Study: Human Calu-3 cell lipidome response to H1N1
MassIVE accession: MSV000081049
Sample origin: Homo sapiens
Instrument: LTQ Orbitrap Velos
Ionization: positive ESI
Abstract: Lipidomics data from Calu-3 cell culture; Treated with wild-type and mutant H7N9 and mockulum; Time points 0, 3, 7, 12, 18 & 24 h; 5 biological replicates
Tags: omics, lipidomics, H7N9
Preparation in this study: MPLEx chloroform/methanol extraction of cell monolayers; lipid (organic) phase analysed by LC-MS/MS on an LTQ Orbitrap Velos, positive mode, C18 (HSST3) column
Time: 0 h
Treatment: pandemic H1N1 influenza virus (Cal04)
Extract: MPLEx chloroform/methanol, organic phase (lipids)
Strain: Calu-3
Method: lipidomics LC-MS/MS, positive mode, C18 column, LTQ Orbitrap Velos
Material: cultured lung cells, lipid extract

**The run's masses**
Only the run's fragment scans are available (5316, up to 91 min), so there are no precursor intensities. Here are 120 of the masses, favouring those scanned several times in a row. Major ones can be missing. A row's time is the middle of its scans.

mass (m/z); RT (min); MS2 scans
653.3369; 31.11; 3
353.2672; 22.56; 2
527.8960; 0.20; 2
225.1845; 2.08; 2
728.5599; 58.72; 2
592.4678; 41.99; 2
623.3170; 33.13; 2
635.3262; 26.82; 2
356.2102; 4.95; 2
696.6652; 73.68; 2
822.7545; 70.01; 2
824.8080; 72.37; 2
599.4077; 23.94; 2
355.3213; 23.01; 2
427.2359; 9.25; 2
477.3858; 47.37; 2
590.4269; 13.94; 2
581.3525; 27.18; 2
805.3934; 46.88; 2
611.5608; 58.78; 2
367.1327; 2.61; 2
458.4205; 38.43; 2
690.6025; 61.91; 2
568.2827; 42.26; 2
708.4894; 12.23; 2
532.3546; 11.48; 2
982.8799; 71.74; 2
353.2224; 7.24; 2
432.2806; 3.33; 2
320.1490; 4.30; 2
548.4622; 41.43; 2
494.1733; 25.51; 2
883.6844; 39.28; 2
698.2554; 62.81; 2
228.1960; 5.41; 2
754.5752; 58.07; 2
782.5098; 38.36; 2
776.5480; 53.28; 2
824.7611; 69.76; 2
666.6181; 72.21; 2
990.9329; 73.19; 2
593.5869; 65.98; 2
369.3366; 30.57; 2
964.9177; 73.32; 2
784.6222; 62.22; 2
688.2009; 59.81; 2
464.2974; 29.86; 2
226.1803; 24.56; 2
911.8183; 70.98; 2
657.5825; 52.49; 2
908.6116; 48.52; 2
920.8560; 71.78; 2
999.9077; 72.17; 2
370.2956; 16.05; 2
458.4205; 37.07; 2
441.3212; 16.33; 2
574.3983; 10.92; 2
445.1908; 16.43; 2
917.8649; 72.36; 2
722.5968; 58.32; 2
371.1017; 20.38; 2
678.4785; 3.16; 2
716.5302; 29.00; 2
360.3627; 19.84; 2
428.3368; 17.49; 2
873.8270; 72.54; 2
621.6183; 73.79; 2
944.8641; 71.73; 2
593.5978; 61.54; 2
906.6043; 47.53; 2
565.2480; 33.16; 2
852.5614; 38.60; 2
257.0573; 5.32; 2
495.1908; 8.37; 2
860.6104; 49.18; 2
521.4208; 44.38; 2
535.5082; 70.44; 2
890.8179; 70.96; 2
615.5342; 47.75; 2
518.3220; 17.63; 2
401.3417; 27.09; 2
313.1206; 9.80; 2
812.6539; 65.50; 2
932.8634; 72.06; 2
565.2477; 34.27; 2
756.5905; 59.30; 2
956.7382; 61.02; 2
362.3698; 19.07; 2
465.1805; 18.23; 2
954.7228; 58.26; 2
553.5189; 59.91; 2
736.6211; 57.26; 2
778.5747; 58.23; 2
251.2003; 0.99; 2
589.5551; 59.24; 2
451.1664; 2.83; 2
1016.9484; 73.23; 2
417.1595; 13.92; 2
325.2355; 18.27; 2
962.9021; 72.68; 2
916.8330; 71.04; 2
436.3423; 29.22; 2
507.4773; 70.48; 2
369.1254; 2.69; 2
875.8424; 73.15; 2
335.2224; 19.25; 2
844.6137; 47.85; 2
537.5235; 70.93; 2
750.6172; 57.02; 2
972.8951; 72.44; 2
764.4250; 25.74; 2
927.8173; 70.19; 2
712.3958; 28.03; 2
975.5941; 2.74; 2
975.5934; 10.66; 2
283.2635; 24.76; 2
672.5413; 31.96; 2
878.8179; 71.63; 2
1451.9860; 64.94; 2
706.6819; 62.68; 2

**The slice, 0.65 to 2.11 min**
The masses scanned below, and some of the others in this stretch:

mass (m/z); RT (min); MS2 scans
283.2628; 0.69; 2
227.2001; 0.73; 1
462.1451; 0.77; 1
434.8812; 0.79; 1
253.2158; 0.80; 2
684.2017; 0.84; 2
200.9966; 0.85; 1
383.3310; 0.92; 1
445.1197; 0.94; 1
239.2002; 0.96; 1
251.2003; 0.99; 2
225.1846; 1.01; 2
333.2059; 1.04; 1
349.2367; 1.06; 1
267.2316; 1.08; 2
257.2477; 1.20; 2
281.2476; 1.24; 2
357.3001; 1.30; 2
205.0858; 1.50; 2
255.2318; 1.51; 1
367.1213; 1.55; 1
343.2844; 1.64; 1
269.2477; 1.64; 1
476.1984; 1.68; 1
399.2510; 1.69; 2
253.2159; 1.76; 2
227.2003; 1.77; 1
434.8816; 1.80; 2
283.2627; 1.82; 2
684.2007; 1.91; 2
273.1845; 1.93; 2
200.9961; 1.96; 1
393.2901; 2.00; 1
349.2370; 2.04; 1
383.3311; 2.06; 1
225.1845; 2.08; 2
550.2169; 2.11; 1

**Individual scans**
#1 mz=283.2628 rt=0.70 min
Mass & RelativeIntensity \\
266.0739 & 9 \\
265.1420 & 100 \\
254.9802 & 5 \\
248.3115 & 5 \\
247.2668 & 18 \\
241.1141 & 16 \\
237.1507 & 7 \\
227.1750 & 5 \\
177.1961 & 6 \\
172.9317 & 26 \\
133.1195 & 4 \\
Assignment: Tentative composition C18H35O2+. This scan alone may not settle the call. Some main peaks are unassigned, so the spectrum may be mixed.

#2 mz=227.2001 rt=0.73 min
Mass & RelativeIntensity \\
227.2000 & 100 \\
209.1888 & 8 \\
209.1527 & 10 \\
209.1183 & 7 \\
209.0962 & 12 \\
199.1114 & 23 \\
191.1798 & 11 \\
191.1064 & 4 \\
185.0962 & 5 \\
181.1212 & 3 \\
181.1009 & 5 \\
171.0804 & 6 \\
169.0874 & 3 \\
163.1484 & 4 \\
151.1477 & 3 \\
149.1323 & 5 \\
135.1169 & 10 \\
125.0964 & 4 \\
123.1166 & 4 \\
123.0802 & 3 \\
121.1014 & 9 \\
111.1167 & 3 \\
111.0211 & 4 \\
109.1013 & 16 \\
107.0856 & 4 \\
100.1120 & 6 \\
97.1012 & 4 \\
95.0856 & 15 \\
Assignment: Likely formula C14H26O2 ([M+H]+, ion C14H27O2+).

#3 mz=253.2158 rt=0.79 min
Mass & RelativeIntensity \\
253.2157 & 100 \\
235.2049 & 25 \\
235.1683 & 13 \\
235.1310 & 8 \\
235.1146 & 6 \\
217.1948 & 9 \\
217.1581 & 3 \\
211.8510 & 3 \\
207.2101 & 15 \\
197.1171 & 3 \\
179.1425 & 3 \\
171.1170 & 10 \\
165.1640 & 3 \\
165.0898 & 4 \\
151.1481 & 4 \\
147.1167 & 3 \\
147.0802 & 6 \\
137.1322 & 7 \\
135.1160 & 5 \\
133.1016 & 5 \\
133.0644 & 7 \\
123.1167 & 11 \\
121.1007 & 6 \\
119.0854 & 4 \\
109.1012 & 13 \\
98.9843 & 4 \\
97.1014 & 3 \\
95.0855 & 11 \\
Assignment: The ion is C16H29O2+. Confidence 0.98.
Peaks: 95.0855 C7H11+ (C9H18O2 lost); 97.1014 C7H13+ (C9H16O2 lost); 109.1012 C8H13+ (C8H16O2 lost); 119.0854 C9H11+; 121.1007 C9H13+ (C7H16O2 lost); 123.1167 C9H15+ (C7H14O2 lost); 133.1016 C10H13+; 135.1160 C10H15+ (C6H14O2 lost); 137.1322 C10H17+ (C6H12O2 lost); 151.1481 C11H19+ (C5H10O2 lost); 165.1640 C12H21+ (C4H8O2 lost); 179.1425 C12H19O+ (C4H10O lost); 207.2101 C15H27+ (CH2O2 lost); 217.1948 C16H25+ (2 H2O lost); 235.2049 C16H27O+ (H2O lost); 253.2157 C16H29O2+ (precursor)

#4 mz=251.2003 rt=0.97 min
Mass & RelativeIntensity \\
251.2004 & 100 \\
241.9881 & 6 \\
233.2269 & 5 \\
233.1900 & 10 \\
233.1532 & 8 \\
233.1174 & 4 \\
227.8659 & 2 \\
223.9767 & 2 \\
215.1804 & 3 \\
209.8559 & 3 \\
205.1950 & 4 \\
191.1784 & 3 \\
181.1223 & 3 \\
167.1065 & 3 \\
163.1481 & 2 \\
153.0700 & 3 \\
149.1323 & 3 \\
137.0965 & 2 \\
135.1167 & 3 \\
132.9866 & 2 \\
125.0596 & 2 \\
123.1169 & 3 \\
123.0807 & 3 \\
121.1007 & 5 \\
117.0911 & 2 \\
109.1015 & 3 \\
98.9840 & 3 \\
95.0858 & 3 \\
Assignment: The ion is C16H27O2+. Confidence 1.00.
Peaks: 95.0858 C7H11+ (C9H16O2 lost); 109.1015 C8H13+ (C8H14O2 lost); 117.0911 C6H13O2+ (C10H14 lost); 121.1007 C9H13+ (C7H14O2 lost); 123.0807 C8H11O+ (C8H16O lost); 123.1169 C9H15+ (C7H12O2 lost); 125.0596 C7H9O2+ (C9H18 lost); 135.1167 C10H15+ (C6H12O2 lost); 137.0965 C9H13O+ (C7H14O lost); 149.1323 C11H17+ (C5H10O2 lost); 163.1481 C12H19+ (C4H8O2 lost); 167.1065 C10H15O2+ (C6H12 lost); 181.1223 C11H17O2+ (C5H10 lost); 191.1784 C14H23+ (C2H4O2 lost); 205.1950 C15H25+ (CH2O2 lost); 233.1900 C16H25O+ (H2O lost); 251.2004 C16H27O2+ (precursor)
Possible structures for C16H26O2 [M+H]+ (probability): Sclareolide, CC1(C)CCCC2(C)C1CCC1(C)OC(=O)CC12: 10%; other: 90%

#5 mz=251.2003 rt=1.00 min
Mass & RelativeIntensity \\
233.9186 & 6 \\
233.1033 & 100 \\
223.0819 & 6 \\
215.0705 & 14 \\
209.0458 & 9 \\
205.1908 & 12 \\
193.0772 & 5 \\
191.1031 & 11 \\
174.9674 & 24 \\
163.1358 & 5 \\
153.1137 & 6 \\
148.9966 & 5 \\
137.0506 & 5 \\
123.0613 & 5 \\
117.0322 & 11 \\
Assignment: The ion is C16H27O2+. This scan alone may not settle the call. Some main peaks are unassigned, so the spectrum may be mixed.

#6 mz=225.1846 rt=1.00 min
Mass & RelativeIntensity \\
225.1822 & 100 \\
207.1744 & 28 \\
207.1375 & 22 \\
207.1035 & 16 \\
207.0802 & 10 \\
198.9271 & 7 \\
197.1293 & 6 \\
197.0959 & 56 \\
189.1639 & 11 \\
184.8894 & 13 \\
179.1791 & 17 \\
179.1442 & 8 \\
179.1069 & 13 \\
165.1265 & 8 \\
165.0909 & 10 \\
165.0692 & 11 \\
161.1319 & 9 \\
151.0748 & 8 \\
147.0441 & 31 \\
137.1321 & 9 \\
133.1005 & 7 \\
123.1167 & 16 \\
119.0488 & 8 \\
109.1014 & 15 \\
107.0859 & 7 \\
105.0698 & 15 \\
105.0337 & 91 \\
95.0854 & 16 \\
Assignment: Likely formula C14H24O2 ([M+H]+, ion C14H25O2+).

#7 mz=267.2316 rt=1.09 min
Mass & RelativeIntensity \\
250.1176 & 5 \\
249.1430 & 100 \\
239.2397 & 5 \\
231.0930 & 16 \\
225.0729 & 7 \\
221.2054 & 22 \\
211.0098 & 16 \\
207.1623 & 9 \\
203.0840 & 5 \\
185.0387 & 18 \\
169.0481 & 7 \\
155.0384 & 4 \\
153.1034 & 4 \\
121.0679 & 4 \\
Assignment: Tentative composition C17H31O2+. This scan alone may not settle the call. Some main peaks are unassigned, so the spectrum may be mixed.

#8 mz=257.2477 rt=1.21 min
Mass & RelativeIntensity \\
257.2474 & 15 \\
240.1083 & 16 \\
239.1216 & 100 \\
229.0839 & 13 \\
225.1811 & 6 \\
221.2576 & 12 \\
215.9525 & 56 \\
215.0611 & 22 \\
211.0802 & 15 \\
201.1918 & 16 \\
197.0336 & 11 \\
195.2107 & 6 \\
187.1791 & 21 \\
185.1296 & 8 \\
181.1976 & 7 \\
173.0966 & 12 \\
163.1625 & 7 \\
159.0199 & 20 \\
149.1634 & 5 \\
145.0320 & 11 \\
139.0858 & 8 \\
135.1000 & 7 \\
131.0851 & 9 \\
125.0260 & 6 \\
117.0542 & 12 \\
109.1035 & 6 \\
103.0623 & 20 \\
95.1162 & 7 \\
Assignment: Tentative composition C16H33O2+. This scan alone may not settle the call. Some main peaks are unassigned, so the spectrum may be mixed.

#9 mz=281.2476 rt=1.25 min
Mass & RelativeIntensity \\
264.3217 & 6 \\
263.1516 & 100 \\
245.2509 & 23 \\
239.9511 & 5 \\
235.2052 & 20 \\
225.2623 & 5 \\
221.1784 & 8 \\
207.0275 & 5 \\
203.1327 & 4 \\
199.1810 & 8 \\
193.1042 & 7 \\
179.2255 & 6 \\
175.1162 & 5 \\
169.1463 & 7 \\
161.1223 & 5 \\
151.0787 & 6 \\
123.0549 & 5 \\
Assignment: The ion is C18H33O2+. This scan alone may not settle the call. Some main peaks are unassigned, so the spectrum may be mixed.

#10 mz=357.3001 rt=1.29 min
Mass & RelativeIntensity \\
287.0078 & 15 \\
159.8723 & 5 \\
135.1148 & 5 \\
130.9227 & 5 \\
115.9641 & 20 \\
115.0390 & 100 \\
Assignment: Likely formula C21H40O4 ([M+H]+, ion C21H41O4+). Confidence 0.97.
Peaks: 115.0390 C5H7O3+

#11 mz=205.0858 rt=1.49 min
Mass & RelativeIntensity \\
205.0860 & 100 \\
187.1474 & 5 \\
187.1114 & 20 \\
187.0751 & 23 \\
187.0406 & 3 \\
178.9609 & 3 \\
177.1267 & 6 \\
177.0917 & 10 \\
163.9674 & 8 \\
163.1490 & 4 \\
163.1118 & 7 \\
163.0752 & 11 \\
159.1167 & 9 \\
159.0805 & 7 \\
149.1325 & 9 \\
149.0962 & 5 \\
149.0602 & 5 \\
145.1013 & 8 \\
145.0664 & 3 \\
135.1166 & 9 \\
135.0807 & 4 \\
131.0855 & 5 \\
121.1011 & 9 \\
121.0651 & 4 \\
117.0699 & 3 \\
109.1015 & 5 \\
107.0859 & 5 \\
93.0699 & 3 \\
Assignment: The ion is C12H13O3+. Confidence 0.97.
Peaks: 93.0699 C7H9+ (C5H4O3 lost); 107.0859 C8H11+ (C4H2O3 lost); 117.0699 C9H9+ (C3H4O3 lost); 121.0651 C8H9O+ (C4H4O2 lost); 121.1011 C9H13+ (C3O3 lost); 131.0855 C10H11+ (C2H2O3 lost); 135.0807 C9H11O+ (C3H2O2 lost); 149.0602 C9H9O2+ (C3H4O lost); 149.0962 C10H13O+ (C2O2 lost); 159.0805 C11H11O+ (CH2O2 lost); 163.0752 C10H11O2+ (C2H2O lost); 177.0917 C11H13O2+ (CO lost); 187.0751 C12H11O2+ (H2O lost); 205.0860 C12H13O3+ (precursor)

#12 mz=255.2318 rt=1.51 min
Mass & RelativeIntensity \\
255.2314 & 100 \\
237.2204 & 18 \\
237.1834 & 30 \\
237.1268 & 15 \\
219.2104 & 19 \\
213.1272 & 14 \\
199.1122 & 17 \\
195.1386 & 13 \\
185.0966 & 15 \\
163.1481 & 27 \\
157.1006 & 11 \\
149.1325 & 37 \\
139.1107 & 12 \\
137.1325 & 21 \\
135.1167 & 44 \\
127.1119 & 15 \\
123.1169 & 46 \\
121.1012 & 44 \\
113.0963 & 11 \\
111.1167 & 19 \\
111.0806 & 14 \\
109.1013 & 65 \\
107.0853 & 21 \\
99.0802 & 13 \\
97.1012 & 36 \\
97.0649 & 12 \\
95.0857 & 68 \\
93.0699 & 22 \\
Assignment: The ion is C16H31O2+. Confidence 1.00.
Peaks: 93.0699 C7H9+; 95.0857 C7H11+ (C9H20O2 lost); 97.0649 C6H9O+ (C10H22O lost); 97.1012 C7H13+ (C9H18O2 lost); 99.0802 C6H11O+ (C10H20O lost); 107.0853 C8H11+; 109.1013 C8H13+ (C8H18O2 lost); 111.0806 C7H11O+ (C9H20O lost); 111.1167 C8H15+ (C8H16O2 lost); 113.0963 C7H13O+ (C9H18O lost); 121.1012 C9H13+; 123.1169 C9H15+ (C7H16O2 lost); 127.1119 C8H15O+ (C8H16O lost); 135.1167 C10H15+; 137.1325 C10H17+ (C6H14O2 lost); 139.1107 C9H15O+ (C7H16O lost); 219.2104 C16H27+ (2 H2O lost); 237.2204 C16H29O+ (H2O lost); 255.2314 C16H31O2+ (precursor)

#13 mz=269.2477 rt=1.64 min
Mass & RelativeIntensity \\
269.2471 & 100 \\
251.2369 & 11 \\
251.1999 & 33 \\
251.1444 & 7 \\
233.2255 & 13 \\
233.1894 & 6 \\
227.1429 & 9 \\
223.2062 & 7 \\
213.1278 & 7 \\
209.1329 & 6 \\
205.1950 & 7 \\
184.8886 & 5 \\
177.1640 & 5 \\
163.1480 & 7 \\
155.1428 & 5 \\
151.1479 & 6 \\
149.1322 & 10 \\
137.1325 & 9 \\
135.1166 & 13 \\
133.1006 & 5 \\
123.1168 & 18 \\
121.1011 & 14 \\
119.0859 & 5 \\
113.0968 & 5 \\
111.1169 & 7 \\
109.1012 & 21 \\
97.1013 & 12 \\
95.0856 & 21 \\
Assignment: The ion is C17H33O2+. Confidence 0.96.
Peaks: 95.0856 C7H11+ (C10H22O2 lost); 97.1013 C7H13+ (C10H20O2 lost); 109.1012 C8H13+ (C9H20O2 lost); 111.1169 C8H15+ (C9H18O2 lost); 113.0968 C7H13O+ (C10H20O lost); 119.0859 C9H11+; 121.1011 C9H13+; 123.1168 C9H15+ (C8H18O2 lost); 133.1006 C10H13+; 135.1166 C10H15+; 137.1325 C10H17+ (C7H16O2 lost); 151.1479 C11H19+ (C6H14O2 lost); 155.1428 C10H19O+ (C7H14O lost); 205.1950 C15H25+; 223.2062 C15H27O+ (C2H6O lost); 233.2255 C17H29+ (2 H2O lost); 251.2369 C17H31O+ (H2O lost); 269.2471 C17H33O2+ (precursor)

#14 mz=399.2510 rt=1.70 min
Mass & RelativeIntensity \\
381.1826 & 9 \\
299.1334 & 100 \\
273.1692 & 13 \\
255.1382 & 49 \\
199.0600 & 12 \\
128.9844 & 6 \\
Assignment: The ion is C18H40O7P+. This scan alone may not settle the call. Some main peaks are unassigned, so the spectrum may be mixed.

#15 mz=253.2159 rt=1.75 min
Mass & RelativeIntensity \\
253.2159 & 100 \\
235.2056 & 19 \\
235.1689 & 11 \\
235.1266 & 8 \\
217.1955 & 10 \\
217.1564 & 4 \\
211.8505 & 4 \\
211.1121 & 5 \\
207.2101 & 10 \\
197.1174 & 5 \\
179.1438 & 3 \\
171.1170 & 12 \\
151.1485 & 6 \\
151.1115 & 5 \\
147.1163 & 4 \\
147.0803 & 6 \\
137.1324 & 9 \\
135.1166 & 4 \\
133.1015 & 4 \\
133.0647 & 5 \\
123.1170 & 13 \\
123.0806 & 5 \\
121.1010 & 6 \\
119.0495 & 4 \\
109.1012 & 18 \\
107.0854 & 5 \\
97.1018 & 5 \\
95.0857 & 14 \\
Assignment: The ion is C16H29O2+. Confidence 0.98.
Peaks: 95.0857 C7H11+ (C9H18O2 lost); 97.1018 C7H13+ (C9H16O2 lost); 107.0854 C8H11+ (C8H18O2 lost); 109.1012 C8H13+ (C8H16O2 lost); 121.1010 C9H13+ (C7H16O2 lost); 123.0806 C8H11O+ (C8H18O lost); 123.1170 C9H15+ (C7H14O2 lost); 133.1015 C10H13+; 135.1166 C10H15+ (C6H14O2 lost); 137.1324 C10H17+ (C6H12O2 lost); 151.1115 C10H15O+ (C6H14O lost); 151.1485 C11H19+ (C5H10O2 lost); 179.1438 C12H19O+ (C4H10O lost); 207.2101 C15H27+ (CH2O2 lost); 217.1955 C16H25+ (2 H2O lost); 235.2056 C16H27O+ (H2O lost); 253.2159 C16H29O2+ (precursor)

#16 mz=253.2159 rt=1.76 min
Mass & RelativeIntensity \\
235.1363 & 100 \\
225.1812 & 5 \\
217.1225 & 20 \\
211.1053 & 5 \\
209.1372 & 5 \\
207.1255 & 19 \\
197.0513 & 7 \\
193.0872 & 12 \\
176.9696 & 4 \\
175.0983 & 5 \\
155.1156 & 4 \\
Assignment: The ion is C16H29O2+. This scan alone may not settle the call. Some main peaks are unassigned, so the spectrum may be mixed.

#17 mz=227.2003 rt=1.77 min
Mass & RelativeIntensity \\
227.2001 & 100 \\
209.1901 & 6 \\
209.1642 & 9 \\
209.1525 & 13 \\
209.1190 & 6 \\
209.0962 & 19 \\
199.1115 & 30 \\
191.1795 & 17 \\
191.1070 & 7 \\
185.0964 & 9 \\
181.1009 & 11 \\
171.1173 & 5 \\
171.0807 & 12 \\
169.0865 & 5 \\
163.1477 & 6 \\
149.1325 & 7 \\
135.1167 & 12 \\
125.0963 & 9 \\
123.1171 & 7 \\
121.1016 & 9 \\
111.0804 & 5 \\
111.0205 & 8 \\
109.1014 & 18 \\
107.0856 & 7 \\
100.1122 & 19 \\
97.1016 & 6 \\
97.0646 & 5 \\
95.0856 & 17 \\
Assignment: Likely formula C14H26O2 ([M+H]+, ion C14H27O2+).

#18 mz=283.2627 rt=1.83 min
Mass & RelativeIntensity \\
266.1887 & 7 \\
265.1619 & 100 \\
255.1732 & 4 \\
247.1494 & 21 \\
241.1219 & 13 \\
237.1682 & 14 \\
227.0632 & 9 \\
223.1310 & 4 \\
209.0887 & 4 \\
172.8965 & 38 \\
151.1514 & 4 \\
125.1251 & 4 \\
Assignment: Tentative composition C18H35O2+. This scan alone may not settle the call. Some main peaks are unassigned, so the spectrum may be mixed.

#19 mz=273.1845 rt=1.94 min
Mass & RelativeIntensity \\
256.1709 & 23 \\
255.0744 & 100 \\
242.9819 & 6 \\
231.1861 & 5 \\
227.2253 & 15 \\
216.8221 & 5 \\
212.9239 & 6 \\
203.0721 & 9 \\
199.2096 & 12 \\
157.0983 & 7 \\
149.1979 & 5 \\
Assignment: Tentative composition C18H25O2+. This scan alone may not settle the call. Some main peaks are unassigned, so the spectrum may be mixed.

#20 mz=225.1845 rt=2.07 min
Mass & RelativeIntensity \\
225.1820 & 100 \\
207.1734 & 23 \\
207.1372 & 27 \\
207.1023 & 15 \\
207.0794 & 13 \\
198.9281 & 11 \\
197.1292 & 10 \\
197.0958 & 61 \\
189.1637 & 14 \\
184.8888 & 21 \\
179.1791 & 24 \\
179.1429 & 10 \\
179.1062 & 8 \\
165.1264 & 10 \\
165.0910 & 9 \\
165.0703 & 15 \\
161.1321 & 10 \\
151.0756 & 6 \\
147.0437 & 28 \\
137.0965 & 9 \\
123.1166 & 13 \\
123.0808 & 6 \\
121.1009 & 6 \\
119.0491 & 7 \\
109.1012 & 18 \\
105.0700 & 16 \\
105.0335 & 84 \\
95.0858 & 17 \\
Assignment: Likely formula C14H24O2 ([M+H]+, ion C14H25O2+).

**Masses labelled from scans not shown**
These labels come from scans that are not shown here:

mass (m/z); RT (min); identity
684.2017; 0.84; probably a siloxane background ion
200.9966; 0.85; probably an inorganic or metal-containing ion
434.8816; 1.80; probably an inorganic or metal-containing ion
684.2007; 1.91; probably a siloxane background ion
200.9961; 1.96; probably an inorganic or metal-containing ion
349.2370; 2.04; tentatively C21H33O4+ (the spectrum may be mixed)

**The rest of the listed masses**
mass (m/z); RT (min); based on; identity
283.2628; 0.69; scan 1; tentatively C18H35O2+ (the spectrum may be mixed)
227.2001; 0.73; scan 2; probably C14H26O2 [M+H]+
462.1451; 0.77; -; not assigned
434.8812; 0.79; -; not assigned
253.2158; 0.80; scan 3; C16H29O2+
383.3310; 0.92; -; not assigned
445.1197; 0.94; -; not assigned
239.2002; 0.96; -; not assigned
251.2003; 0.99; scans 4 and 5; C16H27O2+
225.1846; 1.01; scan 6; probably C14H24O2 [M+H]+
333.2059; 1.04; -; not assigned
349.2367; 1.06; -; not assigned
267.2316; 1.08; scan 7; tentatively C17H31O2+ (the spectrum may be mixed)
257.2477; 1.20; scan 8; tentatively C16H33O2+ (the spectrum may be mixed)
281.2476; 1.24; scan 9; probably C18H33O2+ (the spectrum may be mixed)
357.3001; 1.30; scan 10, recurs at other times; probably C21H40O4 [M+H]+ (perhaps background, or a peak's tail)
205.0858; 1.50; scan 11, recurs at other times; C12H13O3+ (perhaps background, or a peak's tail)
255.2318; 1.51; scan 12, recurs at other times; C16H31O2+ (perhaps background, or a peak's tail)
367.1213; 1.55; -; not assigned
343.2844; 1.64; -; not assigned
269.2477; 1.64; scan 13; C17H33O2+
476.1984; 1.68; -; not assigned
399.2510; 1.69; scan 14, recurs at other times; probably C18H40O7P+ (the spectrum may be mixed) (perhaps background, or a peak's tail)
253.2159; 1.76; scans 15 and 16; C16H29O2+
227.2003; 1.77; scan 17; probably C14H26O2 [M+H]+
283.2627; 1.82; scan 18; tentatively C18H35O2+ (the spectrum may be mixed)
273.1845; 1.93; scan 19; tentatively C18H25O2+ (the spectrum may be mixed)
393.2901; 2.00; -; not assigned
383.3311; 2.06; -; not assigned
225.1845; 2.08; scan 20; probably C14H24O2 [M+H]+
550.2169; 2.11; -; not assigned